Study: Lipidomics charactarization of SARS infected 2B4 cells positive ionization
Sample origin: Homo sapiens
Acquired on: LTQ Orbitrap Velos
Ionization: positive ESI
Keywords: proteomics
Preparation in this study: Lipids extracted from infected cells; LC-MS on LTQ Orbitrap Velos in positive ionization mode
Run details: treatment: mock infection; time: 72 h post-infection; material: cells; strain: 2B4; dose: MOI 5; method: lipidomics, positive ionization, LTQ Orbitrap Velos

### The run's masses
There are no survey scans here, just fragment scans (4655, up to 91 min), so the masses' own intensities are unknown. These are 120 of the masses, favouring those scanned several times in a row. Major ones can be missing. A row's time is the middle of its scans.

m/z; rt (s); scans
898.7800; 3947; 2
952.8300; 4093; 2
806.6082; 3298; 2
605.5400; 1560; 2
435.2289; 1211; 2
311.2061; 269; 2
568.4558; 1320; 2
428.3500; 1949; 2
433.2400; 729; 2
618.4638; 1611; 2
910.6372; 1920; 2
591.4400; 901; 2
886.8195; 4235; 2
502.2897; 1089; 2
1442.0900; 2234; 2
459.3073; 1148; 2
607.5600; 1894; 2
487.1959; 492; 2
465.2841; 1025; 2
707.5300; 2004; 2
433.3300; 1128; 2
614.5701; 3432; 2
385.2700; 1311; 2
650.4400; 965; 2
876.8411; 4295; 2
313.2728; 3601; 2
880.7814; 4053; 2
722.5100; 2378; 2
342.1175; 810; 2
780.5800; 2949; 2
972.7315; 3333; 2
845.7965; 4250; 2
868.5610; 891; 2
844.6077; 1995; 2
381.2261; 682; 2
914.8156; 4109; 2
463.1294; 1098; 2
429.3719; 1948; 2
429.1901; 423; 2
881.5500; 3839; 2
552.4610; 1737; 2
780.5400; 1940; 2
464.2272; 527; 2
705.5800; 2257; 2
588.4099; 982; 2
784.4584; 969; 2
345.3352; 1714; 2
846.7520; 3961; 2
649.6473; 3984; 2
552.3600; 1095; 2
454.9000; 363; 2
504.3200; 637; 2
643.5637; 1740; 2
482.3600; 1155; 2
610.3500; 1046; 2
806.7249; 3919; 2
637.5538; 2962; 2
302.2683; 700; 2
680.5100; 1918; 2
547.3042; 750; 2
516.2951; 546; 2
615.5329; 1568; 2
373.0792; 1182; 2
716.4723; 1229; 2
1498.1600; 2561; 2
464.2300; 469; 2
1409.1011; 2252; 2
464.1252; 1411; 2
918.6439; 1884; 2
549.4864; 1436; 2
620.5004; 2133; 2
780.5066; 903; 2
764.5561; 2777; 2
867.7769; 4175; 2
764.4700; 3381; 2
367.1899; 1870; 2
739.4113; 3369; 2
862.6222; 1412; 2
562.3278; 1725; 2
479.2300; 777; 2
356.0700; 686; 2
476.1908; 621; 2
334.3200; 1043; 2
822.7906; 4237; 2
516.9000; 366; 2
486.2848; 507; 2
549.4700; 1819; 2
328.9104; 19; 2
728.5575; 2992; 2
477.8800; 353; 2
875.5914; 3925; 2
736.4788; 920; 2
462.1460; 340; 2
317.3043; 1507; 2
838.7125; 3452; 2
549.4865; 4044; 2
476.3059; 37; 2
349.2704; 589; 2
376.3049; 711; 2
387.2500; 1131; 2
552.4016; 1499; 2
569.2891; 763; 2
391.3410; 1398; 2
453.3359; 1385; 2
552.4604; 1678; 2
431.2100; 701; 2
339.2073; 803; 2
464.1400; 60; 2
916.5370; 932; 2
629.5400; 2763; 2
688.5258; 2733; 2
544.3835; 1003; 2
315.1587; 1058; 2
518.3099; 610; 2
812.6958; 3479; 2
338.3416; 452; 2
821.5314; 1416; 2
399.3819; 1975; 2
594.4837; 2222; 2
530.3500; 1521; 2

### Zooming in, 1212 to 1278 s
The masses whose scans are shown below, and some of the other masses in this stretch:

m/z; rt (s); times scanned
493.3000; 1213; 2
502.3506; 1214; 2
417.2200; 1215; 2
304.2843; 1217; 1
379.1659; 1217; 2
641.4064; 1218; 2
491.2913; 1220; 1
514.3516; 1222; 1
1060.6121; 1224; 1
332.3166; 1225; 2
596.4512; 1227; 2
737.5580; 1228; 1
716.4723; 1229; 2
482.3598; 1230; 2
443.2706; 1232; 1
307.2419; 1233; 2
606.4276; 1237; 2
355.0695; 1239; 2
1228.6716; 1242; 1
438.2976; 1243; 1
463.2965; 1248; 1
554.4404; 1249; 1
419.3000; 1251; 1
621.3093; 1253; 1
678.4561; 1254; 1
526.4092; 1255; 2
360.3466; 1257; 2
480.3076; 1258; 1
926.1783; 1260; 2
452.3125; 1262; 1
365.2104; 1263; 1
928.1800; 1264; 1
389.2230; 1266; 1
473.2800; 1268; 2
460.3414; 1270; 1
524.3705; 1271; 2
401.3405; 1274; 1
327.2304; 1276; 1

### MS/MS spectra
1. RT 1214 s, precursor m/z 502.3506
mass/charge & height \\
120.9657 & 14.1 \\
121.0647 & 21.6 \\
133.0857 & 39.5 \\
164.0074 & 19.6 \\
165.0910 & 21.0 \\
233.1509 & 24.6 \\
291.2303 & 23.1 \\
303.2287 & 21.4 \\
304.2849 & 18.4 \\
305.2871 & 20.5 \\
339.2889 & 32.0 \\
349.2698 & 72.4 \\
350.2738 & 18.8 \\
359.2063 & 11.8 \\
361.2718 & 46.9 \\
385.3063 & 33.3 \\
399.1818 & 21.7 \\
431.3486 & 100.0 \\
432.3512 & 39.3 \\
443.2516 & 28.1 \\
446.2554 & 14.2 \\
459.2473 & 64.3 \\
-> Low-mass fragments fit 121.0647 C8H9O+. No formula scored well. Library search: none.

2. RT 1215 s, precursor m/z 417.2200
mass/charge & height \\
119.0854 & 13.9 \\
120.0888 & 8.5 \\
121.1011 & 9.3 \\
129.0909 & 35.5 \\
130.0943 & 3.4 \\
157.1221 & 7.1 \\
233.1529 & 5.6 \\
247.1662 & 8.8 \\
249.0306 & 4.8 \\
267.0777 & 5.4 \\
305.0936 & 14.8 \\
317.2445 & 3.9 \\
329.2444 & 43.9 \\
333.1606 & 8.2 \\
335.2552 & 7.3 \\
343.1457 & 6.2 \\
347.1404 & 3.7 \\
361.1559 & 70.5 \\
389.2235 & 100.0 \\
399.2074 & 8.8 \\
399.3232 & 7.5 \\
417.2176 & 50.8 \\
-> Low-mass fragments fit 121.1011 C9H13+, 119.0854 C9H11+. No formula scored well. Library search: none.

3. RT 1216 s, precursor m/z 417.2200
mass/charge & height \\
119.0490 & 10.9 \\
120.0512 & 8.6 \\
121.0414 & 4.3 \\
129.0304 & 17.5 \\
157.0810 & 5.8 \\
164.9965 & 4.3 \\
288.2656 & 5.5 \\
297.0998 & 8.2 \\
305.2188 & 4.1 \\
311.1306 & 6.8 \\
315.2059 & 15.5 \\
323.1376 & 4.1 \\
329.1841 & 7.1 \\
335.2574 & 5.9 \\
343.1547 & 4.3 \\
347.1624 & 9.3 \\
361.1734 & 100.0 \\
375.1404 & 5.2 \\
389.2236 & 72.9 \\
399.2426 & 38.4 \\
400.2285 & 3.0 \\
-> Tentative composition C23H33N2O3S+.

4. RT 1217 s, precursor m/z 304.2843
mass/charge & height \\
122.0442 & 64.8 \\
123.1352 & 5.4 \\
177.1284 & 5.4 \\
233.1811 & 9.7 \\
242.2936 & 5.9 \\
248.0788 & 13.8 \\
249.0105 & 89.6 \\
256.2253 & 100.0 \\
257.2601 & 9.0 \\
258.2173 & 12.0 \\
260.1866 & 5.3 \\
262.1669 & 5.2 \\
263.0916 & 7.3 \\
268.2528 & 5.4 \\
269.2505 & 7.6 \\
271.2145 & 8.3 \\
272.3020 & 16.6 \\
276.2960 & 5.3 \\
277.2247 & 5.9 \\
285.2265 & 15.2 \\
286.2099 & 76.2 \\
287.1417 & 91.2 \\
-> Tentative composition C17H38NO3+. This scan alone may not settle the call. Some main peaks are unassigned, so the spectrum may be mixed.

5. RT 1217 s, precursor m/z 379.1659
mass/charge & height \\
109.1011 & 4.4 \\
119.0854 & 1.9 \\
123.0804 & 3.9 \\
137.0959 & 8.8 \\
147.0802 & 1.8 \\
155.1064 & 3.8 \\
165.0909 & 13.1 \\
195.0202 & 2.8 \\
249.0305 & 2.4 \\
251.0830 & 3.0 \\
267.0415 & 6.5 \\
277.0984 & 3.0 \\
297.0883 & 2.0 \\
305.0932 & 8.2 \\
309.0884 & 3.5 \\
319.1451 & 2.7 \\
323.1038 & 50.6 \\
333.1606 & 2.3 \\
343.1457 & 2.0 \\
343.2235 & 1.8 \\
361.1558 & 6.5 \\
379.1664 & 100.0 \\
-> Mass differences fit H2O to 361.1558, C4H8 to 323.1038. Low-mass fragments fit 123.0804 C8H11O+, 109.1011 C8H13+. Formula candidates: C20H28O5P+ 0.34. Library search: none.

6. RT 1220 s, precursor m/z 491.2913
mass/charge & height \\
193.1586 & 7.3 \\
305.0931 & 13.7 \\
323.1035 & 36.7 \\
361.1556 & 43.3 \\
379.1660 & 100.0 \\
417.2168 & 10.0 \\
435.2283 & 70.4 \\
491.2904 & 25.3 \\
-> Ion C28H44O5P+, likely [M+H]+ of C28H43O5P; structure open. Estimated probability 0.85.
Peak formulas, by exact mass:
- 193.1586 C13H21O+
- 305.0931 C16H18O4P+
- 323.1035 C16H20O5P+
- 361.1556 C20H26O4P+
- 379.1660 C20H28O5P+
- 417.2168 C24H34O4P+ loss of C4H10O
- 435.2283 C24H36O5P+ loss of C4H8
- 491.2904 C28H44O5P+ precursor

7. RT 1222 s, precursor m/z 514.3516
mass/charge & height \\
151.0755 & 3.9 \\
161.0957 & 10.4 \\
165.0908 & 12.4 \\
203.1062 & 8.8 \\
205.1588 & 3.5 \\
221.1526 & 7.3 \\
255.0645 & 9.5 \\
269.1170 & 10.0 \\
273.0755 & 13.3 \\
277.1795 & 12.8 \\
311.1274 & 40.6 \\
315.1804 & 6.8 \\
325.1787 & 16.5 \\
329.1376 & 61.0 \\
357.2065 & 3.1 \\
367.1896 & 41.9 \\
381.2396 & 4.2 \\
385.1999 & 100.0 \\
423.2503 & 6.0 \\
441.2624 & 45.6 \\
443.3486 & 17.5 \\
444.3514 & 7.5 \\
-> Ion C31H48NO5+, likely [M+NH4]+ of C31H44O5; structure open. Estimated probability 0.76.
Peak formulas, by exact mass:
- 161.0957 C11H13O+
- 165.0908 C10H13O2+
- 203.1062 C13H15O2+
- 221.1526 C14H21O2+
- 255.0645 C15H11O4+
- 269.1170 C17H17O3+
- 273.0755 C15H13O5+
- 277.1795 C17H25O3+
- 325.1787 C21H25O3+
- 329.1376 C19H21O5+
- 385.1999 C23H29O5+
- 441.2624 C27H37O5+ loss of C4H11N

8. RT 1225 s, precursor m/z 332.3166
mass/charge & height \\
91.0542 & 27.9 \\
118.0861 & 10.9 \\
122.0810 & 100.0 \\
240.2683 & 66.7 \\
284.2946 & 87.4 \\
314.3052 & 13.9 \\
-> Mass differences fit H2O to 314.3052. Formula candidates: C19H42NO3+ 0.84. Top candidate: [M+H]+ of C19H41NO3. Under C19H42NO3+: peaks explained: 314.3052 C19H40NO2+, 284.2946 C18H38NO+, 240.2683 C16H34N+, 122.0810 C4H12NO3+, 118.0861 C5H12NO2+, 91.0542 C7H7+. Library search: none.

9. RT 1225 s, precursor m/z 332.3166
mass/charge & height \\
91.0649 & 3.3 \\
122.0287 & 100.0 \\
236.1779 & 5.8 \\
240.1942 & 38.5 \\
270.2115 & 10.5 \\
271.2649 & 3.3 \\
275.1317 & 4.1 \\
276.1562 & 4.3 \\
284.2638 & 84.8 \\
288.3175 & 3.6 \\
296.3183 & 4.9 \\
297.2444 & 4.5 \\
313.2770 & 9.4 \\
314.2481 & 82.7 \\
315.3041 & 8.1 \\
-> Tentative composition C19H42NO3+. This scan alone may not settle the call. Some main peaks are unassigned, so the spectrum may be mixed.

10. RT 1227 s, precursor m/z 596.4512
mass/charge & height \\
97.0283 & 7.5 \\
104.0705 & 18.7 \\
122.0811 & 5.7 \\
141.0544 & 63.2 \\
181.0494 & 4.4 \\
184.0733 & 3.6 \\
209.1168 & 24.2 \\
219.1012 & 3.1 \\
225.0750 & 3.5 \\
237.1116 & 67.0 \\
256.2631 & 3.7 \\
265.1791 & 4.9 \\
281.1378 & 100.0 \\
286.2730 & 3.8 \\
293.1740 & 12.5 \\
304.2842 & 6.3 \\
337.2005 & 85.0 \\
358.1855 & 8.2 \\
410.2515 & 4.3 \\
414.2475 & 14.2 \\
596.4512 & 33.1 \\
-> Formula candidates: C34H62NO7+ 0.86. Under C34H62NO7+: fragments: 414.2475 C21H36NO7+, 410.2515 C22H36NO6+, 358.1855 C17H28NO7+, 337.2005 C19H29O5+, 304.2842 C17H38NO3+, 293.1740 C17H25O4+, 281.1378 C15H21O5+, 265.1791 C16H25O3+, 237.1116 C13H17O4+, 209.1168 C12H17O3+, 181.0494 C9H9O4+, 141.0544 C7H9O3+, 97.0283 C5H5O2+. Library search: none.

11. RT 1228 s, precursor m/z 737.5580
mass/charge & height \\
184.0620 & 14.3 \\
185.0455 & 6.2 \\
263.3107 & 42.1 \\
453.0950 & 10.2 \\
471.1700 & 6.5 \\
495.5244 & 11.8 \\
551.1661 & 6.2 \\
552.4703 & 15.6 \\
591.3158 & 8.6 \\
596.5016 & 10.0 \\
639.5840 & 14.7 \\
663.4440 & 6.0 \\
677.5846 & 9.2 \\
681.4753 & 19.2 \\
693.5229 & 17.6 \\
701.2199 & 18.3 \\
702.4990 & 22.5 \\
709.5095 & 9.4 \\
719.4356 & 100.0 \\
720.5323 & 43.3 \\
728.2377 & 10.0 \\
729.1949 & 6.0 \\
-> Mass differences fit NH3 to 720.5323, H3PO4 to 639.5840. No formula scored well. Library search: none.

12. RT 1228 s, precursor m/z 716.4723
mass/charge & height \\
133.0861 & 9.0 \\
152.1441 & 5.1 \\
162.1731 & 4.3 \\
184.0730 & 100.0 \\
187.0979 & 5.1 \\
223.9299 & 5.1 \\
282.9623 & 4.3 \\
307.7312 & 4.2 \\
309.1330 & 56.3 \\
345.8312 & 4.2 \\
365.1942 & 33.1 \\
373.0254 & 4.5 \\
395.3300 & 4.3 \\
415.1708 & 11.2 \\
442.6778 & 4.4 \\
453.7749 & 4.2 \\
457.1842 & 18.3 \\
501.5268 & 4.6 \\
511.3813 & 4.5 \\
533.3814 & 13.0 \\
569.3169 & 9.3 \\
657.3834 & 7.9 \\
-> Low-mass fragments fit 152.1441 C10H18N+, 133.0861 C6H13O3+. No formula scored well. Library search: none.

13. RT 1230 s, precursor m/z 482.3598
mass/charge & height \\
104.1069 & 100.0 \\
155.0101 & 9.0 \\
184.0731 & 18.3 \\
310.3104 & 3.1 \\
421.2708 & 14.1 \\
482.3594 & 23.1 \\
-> Probably LPC O-16:0, C24H52NO6P, as [M+H]+. Estimated probability 0.81.
Peak formulas, by exact mass:
- 104.1069 C5H14NO+
- 155.0101 C3H8O5P+
- 184.0731 C5H15NO4P+
- 482.3594 C24H53NO6P+ precursor

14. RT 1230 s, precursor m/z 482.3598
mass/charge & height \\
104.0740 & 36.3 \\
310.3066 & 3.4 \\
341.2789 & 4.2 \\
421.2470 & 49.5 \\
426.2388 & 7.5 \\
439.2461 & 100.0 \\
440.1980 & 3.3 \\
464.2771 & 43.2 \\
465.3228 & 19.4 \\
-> Ion formula C24H53NO6P+; adduct and structure open. This scan alone may not settle the call. Some main peaks are unassigned, so the spectrum may be mixed.

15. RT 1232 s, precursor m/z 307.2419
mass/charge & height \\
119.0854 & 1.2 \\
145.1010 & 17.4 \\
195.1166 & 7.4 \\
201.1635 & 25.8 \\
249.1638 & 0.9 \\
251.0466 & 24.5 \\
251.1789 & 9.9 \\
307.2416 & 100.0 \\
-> Mass differences fit C4H8 to 251.1789. Low-mass fragments fit 145.1010 C11H13+. No formula scored well. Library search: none.

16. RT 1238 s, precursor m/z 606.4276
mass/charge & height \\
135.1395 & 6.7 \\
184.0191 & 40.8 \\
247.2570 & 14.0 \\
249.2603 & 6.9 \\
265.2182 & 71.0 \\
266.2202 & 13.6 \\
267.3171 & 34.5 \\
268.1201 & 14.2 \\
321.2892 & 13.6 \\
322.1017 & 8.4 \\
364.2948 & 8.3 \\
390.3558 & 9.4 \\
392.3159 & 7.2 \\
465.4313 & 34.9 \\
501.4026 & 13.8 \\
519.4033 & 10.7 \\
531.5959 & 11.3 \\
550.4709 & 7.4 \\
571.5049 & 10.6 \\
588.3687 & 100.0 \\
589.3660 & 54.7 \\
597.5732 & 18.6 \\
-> No formula scored well. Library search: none.

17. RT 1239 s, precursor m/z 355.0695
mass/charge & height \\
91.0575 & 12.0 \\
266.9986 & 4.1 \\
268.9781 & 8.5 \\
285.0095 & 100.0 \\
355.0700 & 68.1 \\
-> Reads as siloxane background ion. Estimated probability 0.95.

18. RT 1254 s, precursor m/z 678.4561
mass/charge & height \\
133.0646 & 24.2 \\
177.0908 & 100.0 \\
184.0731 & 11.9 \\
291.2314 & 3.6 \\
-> Tentative composition C38H64NO9+. Estimated probability 0.66.
Peak formulas, by exact mass:
- 133.0646 C9H9O+
- 177.0908 C11H13O2+

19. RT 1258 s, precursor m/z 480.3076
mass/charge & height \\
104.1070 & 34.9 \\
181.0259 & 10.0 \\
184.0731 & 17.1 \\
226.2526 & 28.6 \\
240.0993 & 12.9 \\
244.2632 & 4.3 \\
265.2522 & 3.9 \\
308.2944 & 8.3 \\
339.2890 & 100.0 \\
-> Ion formula C23H47NO7P+; adduct and structure open. Estimated probability 1.00. Class: Glycerophospholipids.
Peak formulas, by exact mass:
- 104.1070 C5H14NO+
- 181.0259 C5H10O5P+
- 184.0731 C5H15NO4P+
- 226.2526 C15H32N+
- 240.0993 C8H19NO5P+
- 244.2632 C15H34NO+
- 308.2944 C20H38NO+
- 339.2890 C21H39O3+

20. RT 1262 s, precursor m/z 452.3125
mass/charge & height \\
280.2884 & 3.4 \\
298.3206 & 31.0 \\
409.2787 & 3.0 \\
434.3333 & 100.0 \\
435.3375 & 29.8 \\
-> Ion formula C22H47NO6P+; adduct and structure open. This scan alone may not settle the call. Some main peaks are unassigned, so the spectrum may be mixed.

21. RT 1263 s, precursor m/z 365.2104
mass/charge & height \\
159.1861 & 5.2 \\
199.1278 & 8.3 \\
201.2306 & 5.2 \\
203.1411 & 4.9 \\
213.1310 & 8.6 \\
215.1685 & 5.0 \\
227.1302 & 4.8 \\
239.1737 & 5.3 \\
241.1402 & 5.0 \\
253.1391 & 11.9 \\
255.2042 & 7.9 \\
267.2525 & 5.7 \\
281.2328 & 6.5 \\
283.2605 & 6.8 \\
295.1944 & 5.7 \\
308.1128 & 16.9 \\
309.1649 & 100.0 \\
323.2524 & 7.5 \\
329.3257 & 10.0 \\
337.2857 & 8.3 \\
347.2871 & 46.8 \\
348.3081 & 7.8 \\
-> Tentative composition C24H29O3+.

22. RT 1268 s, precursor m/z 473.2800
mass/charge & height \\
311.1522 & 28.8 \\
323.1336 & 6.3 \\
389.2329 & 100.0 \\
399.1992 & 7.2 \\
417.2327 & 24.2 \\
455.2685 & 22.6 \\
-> Mass differences fit H2O to 455.2685. Formula candidates: C30H37N2O3+ 0.51. Top candidate: [M+H]+ of C30H36N2O3. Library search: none.

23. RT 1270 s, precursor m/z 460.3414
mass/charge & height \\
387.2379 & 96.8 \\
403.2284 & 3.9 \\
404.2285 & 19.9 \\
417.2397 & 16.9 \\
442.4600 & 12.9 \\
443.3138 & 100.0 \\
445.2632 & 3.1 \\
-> Tentative composition C28H46NO4+. This scan alone may not settle the call.

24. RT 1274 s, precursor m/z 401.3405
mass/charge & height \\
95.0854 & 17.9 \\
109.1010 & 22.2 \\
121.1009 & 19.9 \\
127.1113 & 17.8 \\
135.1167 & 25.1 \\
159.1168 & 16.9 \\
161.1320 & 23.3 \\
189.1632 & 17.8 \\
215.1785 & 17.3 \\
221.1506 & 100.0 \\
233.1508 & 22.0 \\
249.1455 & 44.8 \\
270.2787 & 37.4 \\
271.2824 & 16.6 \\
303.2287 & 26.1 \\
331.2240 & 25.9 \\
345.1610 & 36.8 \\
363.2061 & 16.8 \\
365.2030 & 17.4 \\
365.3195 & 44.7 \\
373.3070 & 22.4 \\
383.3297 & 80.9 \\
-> Ion formula C27H45O2+; adduct and structure open. Estimated probability 0.99. Class: Steroids and steroid derivatives.
Ranked candidates:
- alfacalcidol, C=C1C(=CC=C2CCCC3(C)C2CCC3C(C)CCCC(C)C)CC(O)CC1O as [M+H]+: 25%
- 7alpha,25-dihydroxycholesterol, CC(CCCC(C)(C)O)C1CCC2C3C(O)C=C4CC(O)CCC4(C)C3CCC12C as [M+H-H2O]+: 14%
- 25-epoxycholesterol, CC(CCC1OC1(C)C)C1CCC2C3CC=C4CC(O)CCC4(C)C3CCC12C as [M+H]+: 10%
- 3beta-hydroxy-5-cholesten-26-al, CC(C=O)CCCC(C)C1CCC2C3CC=C4CC(O)CCC4(C)C3CCC12C as [M+H]+: 6%
- CC(CCC(O)C1CC1)C1CCC2C3CC=C4CC(O)CCC4(C)C3CCC12C as [M+H]+: 4%
- something else: 41%
Peak formulas, by exact mass:
- 95.0854 C7H11+
- 109.1010 C8H13+
- 121.1009 C9H13+
- 127.1113 C8H15O+
- 135.1167 C10H15+
- 159.1168 C12H15+
- 161.1320 C12H17+
- 189.1632 C14H21+
- 215.1785 C16H23+
- 365.3195 C27H41+ loss of 2 H2O
- 383.3297 C27H43O+ loss of H2O

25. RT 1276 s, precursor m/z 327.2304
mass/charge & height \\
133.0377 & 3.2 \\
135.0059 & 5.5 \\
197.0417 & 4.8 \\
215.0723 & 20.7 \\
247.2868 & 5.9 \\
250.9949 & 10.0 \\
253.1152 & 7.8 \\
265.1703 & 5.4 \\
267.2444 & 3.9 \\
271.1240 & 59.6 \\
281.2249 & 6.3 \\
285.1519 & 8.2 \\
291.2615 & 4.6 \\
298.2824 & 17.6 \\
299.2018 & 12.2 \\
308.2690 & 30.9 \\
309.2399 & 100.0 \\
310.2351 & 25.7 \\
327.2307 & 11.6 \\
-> Tentative composition C22H31O2+. This scan alone may not settle the call. Some main peaks are unassigned, so the spectrum may be mixed.

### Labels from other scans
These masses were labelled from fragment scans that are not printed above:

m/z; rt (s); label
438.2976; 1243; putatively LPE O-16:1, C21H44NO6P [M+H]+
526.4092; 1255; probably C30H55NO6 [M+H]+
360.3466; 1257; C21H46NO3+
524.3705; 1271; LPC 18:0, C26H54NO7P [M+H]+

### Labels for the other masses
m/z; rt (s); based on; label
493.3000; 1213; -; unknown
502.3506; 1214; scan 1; unknown
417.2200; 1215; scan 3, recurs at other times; tentatively C23H33N2O3S+ (perhaps background, or a peak's tail)
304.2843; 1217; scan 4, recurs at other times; tentatively C17H38NO3+ (the spectrum may be mixed) (perhaps background, or a peak's tail)
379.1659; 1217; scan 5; unknown
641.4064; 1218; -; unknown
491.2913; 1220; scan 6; probably C28H43O5P [M+H]+
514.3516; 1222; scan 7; probably C31H44O5 [M+NH4]+
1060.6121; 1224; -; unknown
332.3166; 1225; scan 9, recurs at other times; tentatively C19H42NO3+ (the spectrum may be mixed) (perhaps background, or a peak's tail)
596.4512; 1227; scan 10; unknown
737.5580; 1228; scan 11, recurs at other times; unknown (perhaps background, or a peak's tail)
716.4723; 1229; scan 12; unknown
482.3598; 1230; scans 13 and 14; likely LPC O-16:0, C24H52NO6P [M+H]+
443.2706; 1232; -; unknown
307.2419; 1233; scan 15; unknown
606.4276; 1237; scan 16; unknown
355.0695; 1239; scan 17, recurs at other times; probably a siloxane background ion (perhaps background, or a peak's tail)
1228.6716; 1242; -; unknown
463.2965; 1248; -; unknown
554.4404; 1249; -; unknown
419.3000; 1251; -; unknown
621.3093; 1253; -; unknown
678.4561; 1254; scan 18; tentatively C38H64NO9+
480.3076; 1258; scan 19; C23H47NO7P+
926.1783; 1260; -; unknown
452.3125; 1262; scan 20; probably C22H47NO6P+ (the spectrum may be mixed)
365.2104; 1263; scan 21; tentatively C24H29O3+
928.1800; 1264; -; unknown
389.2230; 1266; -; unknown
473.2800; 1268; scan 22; unknown
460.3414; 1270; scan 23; tentatively C28H46NO4+
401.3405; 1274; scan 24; C27H45O2+
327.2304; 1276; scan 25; tentatively C22H31O2+ (the spectrum may be mixed)